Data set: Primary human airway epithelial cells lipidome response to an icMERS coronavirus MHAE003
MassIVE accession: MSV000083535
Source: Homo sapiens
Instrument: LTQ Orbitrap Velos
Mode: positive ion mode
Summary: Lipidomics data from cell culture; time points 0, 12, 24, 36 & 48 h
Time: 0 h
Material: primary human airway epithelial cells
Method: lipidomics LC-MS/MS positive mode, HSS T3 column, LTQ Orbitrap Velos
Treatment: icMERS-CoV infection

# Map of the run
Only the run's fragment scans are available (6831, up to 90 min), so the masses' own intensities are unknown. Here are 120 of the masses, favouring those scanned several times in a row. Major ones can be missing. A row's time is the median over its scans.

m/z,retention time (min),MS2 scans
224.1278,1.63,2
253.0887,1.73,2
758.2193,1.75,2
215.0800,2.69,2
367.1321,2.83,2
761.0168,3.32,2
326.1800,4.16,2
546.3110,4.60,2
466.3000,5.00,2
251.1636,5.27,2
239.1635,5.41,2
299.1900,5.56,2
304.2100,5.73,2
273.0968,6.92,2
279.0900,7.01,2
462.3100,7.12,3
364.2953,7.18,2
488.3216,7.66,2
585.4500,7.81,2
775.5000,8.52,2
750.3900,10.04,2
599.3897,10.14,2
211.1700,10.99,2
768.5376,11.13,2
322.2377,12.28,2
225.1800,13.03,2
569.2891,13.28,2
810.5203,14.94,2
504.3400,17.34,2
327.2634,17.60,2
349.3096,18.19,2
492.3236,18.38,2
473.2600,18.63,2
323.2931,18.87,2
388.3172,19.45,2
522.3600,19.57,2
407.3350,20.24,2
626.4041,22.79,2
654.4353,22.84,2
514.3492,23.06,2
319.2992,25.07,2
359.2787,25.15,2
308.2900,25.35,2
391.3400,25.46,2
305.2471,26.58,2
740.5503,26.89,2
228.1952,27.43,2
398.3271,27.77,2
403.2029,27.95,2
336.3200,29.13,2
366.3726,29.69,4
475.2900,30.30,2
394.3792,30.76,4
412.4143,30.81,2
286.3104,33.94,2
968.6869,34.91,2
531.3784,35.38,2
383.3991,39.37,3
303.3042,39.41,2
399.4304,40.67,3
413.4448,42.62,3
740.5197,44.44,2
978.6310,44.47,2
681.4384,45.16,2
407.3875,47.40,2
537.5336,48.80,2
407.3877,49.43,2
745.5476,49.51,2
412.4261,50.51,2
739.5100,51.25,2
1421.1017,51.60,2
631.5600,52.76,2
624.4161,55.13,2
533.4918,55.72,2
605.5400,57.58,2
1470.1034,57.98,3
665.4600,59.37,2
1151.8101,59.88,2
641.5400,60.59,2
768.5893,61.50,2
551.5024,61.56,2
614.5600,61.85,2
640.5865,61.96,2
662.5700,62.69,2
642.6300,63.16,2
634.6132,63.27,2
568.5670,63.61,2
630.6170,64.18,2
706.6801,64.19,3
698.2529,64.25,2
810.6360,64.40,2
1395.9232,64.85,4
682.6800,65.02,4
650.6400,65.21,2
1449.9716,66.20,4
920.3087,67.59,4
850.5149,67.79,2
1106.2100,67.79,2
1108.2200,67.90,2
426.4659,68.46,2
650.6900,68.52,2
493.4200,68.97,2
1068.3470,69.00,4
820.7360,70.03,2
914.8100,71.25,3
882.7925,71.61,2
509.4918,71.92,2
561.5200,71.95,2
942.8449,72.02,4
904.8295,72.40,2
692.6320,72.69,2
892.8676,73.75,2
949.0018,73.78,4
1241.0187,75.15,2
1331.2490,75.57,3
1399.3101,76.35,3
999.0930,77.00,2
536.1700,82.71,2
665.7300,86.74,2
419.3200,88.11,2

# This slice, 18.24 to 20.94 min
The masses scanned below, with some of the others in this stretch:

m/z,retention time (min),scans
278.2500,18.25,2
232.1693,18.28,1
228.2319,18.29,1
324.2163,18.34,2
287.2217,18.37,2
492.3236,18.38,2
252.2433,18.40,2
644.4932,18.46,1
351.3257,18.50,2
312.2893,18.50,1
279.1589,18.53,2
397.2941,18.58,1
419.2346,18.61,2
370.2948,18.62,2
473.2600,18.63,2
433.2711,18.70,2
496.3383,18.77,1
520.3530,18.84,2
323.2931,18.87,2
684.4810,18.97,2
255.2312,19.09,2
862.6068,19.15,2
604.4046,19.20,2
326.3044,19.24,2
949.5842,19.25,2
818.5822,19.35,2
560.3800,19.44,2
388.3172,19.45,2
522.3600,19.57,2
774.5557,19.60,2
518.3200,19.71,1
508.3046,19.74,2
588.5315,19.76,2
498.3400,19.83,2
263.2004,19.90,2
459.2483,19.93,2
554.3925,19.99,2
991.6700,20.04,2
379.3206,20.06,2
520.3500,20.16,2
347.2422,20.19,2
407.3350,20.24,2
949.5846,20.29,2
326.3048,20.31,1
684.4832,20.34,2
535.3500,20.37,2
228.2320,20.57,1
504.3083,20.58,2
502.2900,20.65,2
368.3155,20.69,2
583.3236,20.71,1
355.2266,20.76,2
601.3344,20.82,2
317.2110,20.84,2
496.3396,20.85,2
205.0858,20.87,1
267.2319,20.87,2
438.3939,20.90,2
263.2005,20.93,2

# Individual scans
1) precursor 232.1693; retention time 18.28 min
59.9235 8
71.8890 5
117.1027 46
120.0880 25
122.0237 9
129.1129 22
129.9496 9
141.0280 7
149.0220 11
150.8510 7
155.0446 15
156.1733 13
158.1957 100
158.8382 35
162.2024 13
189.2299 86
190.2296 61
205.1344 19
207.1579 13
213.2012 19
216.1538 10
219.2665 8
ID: No formula scored well. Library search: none.

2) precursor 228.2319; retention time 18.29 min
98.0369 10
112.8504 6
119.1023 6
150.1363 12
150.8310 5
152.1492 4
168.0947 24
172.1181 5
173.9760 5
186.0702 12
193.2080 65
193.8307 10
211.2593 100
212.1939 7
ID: Tentative composition C14H30NO+. This scan alone may not settle the call. Some main peaks are unassigned, so the spectrum may be mixed.

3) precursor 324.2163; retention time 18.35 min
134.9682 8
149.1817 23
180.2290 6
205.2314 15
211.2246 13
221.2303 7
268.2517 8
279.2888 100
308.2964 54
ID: Tentative composition C18H30NO4+.

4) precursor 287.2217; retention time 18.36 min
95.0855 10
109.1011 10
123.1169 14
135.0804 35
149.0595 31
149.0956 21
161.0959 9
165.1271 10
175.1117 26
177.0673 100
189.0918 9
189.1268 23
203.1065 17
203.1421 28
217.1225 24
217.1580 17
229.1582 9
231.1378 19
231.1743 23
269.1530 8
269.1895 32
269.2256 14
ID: Small ions: 123.1169 C9H15+, 109.1011 C8H13+, 95.0855 C7H11+. No formula scored well. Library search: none.

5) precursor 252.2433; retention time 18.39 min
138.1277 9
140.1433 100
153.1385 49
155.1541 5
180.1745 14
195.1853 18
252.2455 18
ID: Likely formula C15H29N3 ([M+H]+, ion C15H30N3+). (p = 0.98)

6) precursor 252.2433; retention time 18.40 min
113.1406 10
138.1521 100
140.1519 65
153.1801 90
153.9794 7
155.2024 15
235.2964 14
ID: Composition C15H30N3+; not identified further. This scan alone may not settle the call. Some main peaks are unassigned, so the spectrum may be mixed.

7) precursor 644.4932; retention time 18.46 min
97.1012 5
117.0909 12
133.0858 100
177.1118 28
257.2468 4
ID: Tentatively CCCCCCCCCCCCOCCOCCOCCOCCOCCOCCOCCOCCOCCOCCO or a related isomer (C32H66O11, [M+NH4]+). (p = 0.70) Likely class: Organooxygen compounds.

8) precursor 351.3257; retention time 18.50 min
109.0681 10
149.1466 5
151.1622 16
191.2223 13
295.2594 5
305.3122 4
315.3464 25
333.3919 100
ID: Tentative composition C23H43O2+. This scan alone may not settle the call. Some main peaks are unassigned, so the spectrum may be mixed.

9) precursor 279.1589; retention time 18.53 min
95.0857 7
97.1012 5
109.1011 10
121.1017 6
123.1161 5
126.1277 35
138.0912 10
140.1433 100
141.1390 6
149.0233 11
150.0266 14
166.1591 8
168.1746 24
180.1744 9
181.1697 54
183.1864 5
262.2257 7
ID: Composition C16H23O4+; not identified further. This scan alone may not settle the call. Some main peaks are unassigned, so the spectrum may be mixed.

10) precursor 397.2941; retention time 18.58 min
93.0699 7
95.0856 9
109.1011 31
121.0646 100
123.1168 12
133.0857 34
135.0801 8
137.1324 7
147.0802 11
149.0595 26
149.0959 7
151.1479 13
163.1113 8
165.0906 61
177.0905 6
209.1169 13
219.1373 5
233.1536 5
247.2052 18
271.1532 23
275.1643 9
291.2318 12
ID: Tentatively nonoxynol 4, CCCCCCCCCc1ccc(OCCOCCOCCOCCO)cc1 or a related isomer (C23H40O5, [M+H]+). (p = 0.51).
Ranked candidates for C23H40O5 [M+H]+: nonoxynol 4, CCCCCCCCCc1ccc(OCCOCCOCCOCCO)cc1, p=9% | CCCCCCC(C)(C)c1ccc(OCCOCCOCCOCCO)cc1, p=6% | other, p=85%

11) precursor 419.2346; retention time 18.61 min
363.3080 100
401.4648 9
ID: Composition C24H36O4P+; not identified further. This scan alone may not settle the call. Some main peaks are unassigned, so the spectrum may be mixed.

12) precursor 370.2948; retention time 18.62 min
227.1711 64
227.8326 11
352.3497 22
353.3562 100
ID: Composition C21H40NO4+; not identified further. This scan alone may not settle the call. Some main peaks are unassigned, so the spectrum may be mixed.

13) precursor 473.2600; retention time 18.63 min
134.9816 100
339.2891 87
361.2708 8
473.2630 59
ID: Tentatively CCCCCCCCC=CCCCCCCCC(=O)OCC(O)COP(=O)(O)OC or a related isomer (C22H43O7P, [M+Na]+). (p = 0.54) Likely class: Glycerophospholipids.

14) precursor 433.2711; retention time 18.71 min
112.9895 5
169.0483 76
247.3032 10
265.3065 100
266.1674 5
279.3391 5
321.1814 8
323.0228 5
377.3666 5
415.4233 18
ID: Tentative composition C22H42O6P+. Another ion of the same compound would help confirm this. Some main peaks are unassigned, so the spectrum may be mixed.

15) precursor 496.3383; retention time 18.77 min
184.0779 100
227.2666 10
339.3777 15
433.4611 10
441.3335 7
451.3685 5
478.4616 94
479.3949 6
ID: Tentative composition C24H51NO7P+. Some main peaks are unassigned, so the spectrum may be mixed.

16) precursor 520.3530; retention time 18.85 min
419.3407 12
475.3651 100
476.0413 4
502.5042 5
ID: Tentative composition C30H51NO4P+. This scan alone may not settle the call.

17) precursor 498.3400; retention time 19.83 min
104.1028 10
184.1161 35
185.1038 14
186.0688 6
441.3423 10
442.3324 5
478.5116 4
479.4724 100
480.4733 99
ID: Tentative composition C27H48NO7+. Another ion of the same compound would help confirm this. Some main peaks are unassigned, so the spectrum may be mixed.

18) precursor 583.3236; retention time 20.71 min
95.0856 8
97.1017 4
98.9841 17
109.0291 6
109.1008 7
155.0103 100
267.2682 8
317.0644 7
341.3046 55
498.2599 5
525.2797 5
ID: Likely the lipid LPI 18:0 (C27H53O12P, [M+H-H2O]+). (p = 0.78)

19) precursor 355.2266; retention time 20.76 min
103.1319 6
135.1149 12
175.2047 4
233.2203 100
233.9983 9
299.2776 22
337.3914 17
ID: Composition C23H31O3+; not identified further. This scan alone may not settle the call. Some main peaks are unassigned, so the spectrum may be mixed.

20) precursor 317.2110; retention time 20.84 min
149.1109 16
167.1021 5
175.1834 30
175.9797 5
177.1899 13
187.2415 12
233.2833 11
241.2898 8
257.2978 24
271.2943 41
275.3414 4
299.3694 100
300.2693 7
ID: Composition C20H29O3+; not identified further. This scan alone may not settle the call. Some main peaks are unassigned, so the spectrum may be mixed.

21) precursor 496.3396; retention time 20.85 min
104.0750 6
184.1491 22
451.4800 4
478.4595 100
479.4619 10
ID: Composition C24H51NO7P+; not identified further. This scan alone may not settle the call. Some main peaks are unassigned, so the spectrum may be mixed.

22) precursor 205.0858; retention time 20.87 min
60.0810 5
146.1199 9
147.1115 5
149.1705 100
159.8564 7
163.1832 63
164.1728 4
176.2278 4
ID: Composition C12H13O3+; not identified further. This scan alone may not settle the call. Some main peaks are unassigned, so the spectrum may be mixed.

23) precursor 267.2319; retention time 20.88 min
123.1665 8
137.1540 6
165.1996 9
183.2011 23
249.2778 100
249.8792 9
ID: Composition C17H31O2+; not identified further. This scan alone may not settle the call. Some main peaks are unassigned, so the spectrum may be mixed.

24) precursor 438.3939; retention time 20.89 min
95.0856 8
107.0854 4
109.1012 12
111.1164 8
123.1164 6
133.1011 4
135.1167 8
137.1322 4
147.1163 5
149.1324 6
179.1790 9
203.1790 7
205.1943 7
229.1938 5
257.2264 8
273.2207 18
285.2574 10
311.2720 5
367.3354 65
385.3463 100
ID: Likely formula C27H48O3 ([M+NH4]+, ion C27H52NO3+). (p = 0.80). Likely class: Steroids and steroid derivatives.
Ranked candidates for C27H48O3 [M+NH4]+: Cholestane-3,5,6-triol, CC(C)CCCC(C)C1CCC2C3CC(O)C4(O)CC(O)CCC4(C)C3CCC12C, p=7% | 5beta-Cholestane-3beta,7alpha,25-triol, CC(CCCC(C)(C)O)C1CCC2C3C(O)CC4CC(O)CCC4(C)C3CCC12C, p=4% | 5beta-cholestane-3alpha,7alpha,12alpha-triol, CC(C)CCCC(C)C1CCC2C3C(O)CC4CC(O)CCC4(C)C3CC(O)C12C, p=4% | other, p=85%

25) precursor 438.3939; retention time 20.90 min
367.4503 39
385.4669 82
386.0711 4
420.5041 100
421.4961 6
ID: Composition C27H52NO3+; not identified further. This scan alone may not settle the call. Some main peaks are unassigned, so the spectrum may be mixed.

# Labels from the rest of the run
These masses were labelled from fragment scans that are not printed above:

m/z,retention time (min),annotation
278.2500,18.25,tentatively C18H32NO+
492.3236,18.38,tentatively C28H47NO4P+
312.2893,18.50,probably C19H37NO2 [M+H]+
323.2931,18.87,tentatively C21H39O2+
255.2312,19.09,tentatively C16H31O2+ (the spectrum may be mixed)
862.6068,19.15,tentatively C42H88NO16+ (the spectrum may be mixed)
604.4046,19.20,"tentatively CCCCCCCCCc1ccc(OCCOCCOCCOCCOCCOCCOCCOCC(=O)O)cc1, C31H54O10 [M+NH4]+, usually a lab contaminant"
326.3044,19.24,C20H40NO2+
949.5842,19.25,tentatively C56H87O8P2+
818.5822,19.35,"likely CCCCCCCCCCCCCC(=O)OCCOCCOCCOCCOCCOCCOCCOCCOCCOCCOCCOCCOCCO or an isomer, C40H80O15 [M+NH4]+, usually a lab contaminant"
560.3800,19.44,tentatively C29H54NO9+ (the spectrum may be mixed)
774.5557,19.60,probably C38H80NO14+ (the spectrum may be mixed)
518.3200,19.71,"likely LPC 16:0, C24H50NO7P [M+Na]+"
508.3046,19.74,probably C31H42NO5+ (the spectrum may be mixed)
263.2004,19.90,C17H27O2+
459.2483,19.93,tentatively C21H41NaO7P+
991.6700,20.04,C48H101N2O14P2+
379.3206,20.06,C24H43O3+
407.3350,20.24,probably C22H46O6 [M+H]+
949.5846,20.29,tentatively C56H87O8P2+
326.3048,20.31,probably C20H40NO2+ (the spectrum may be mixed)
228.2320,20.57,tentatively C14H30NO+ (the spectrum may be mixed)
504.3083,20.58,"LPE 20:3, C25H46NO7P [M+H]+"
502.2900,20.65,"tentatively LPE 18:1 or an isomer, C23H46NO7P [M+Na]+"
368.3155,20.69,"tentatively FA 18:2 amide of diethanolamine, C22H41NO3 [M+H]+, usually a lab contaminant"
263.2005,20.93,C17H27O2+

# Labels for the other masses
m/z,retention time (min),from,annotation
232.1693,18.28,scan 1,unlabelled
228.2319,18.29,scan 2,tentatively C14H30NO+ (the spectrum may be mixed)
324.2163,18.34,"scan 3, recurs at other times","tentatively C18H30NO4+ (perhaps background, or a peak's tail)"
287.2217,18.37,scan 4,unlabelled
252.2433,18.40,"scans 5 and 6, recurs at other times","probably C15H29N3 [M+H]+ (perhaps background, or a peak's tail)"
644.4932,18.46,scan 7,"tentatively CCCCCCCCCCCCOCCOCCOCCOCCOCCOCCOCCOCCOCCOCCO or an isomer, C32H66O11 [M+NH4]+, usually a lab contaminant"
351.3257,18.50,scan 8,tentatively C23H43O2+ (the spectrum may be mixed)
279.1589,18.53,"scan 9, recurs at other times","probably C16H23O4+ (the spectrum may be mixed) (perhaps background, or a peak's tail)"
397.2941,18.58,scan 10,"tentatively nonoxynol 4 or an isomer, C23H40O5 [M+H]+, usually a lab contaminant"
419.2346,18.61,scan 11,probably C24H36O4P+ (the spectrum may be mixed)
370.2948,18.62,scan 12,probably C21H40NO4+ (the spectrum may be mixed)
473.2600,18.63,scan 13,"tentatively CCCCCCCCC=CCCCCCCCC(=O)OCC(O)COP(=O)(O)OC or an isomer, C22H43O7P [M+Na]+"
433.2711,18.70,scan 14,tentatively C22H42O6P+ (the spectrum may be mixed)
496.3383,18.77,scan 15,tentatively C24H51NO7P+ (the spectrum may be mixed)
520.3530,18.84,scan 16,tentatively C30H51NO4P+
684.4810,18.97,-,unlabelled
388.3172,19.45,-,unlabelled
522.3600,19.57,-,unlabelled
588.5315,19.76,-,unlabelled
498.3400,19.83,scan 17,tentatively C27H48NO7+ (the spectrum may be mixed)
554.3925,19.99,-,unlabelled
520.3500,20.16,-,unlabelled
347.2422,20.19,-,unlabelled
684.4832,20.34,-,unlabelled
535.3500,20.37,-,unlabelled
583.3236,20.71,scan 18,"likely LPI 18:0, C27H53O12P [M+H-H2O]+"
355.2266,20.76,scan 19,probably C23H31O3+ (the spectrum may be mixed)
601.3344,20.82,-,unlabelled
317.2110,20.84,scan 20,probably C20H29O3+ (the spectrum may be mixed)
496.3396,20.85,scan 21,probably C24H51NO7P+ (the spectrum may be mixed)
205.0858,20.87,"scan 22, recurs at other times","probably C12H13O3+ (the spectrum may be mixed) (perhaps background, or a peak's tail)"
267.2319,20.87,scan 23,probably C17H31O2+ (the spectrum may be mixed)
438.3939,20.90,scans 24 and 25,probably C27H48O3 [M+NH4]+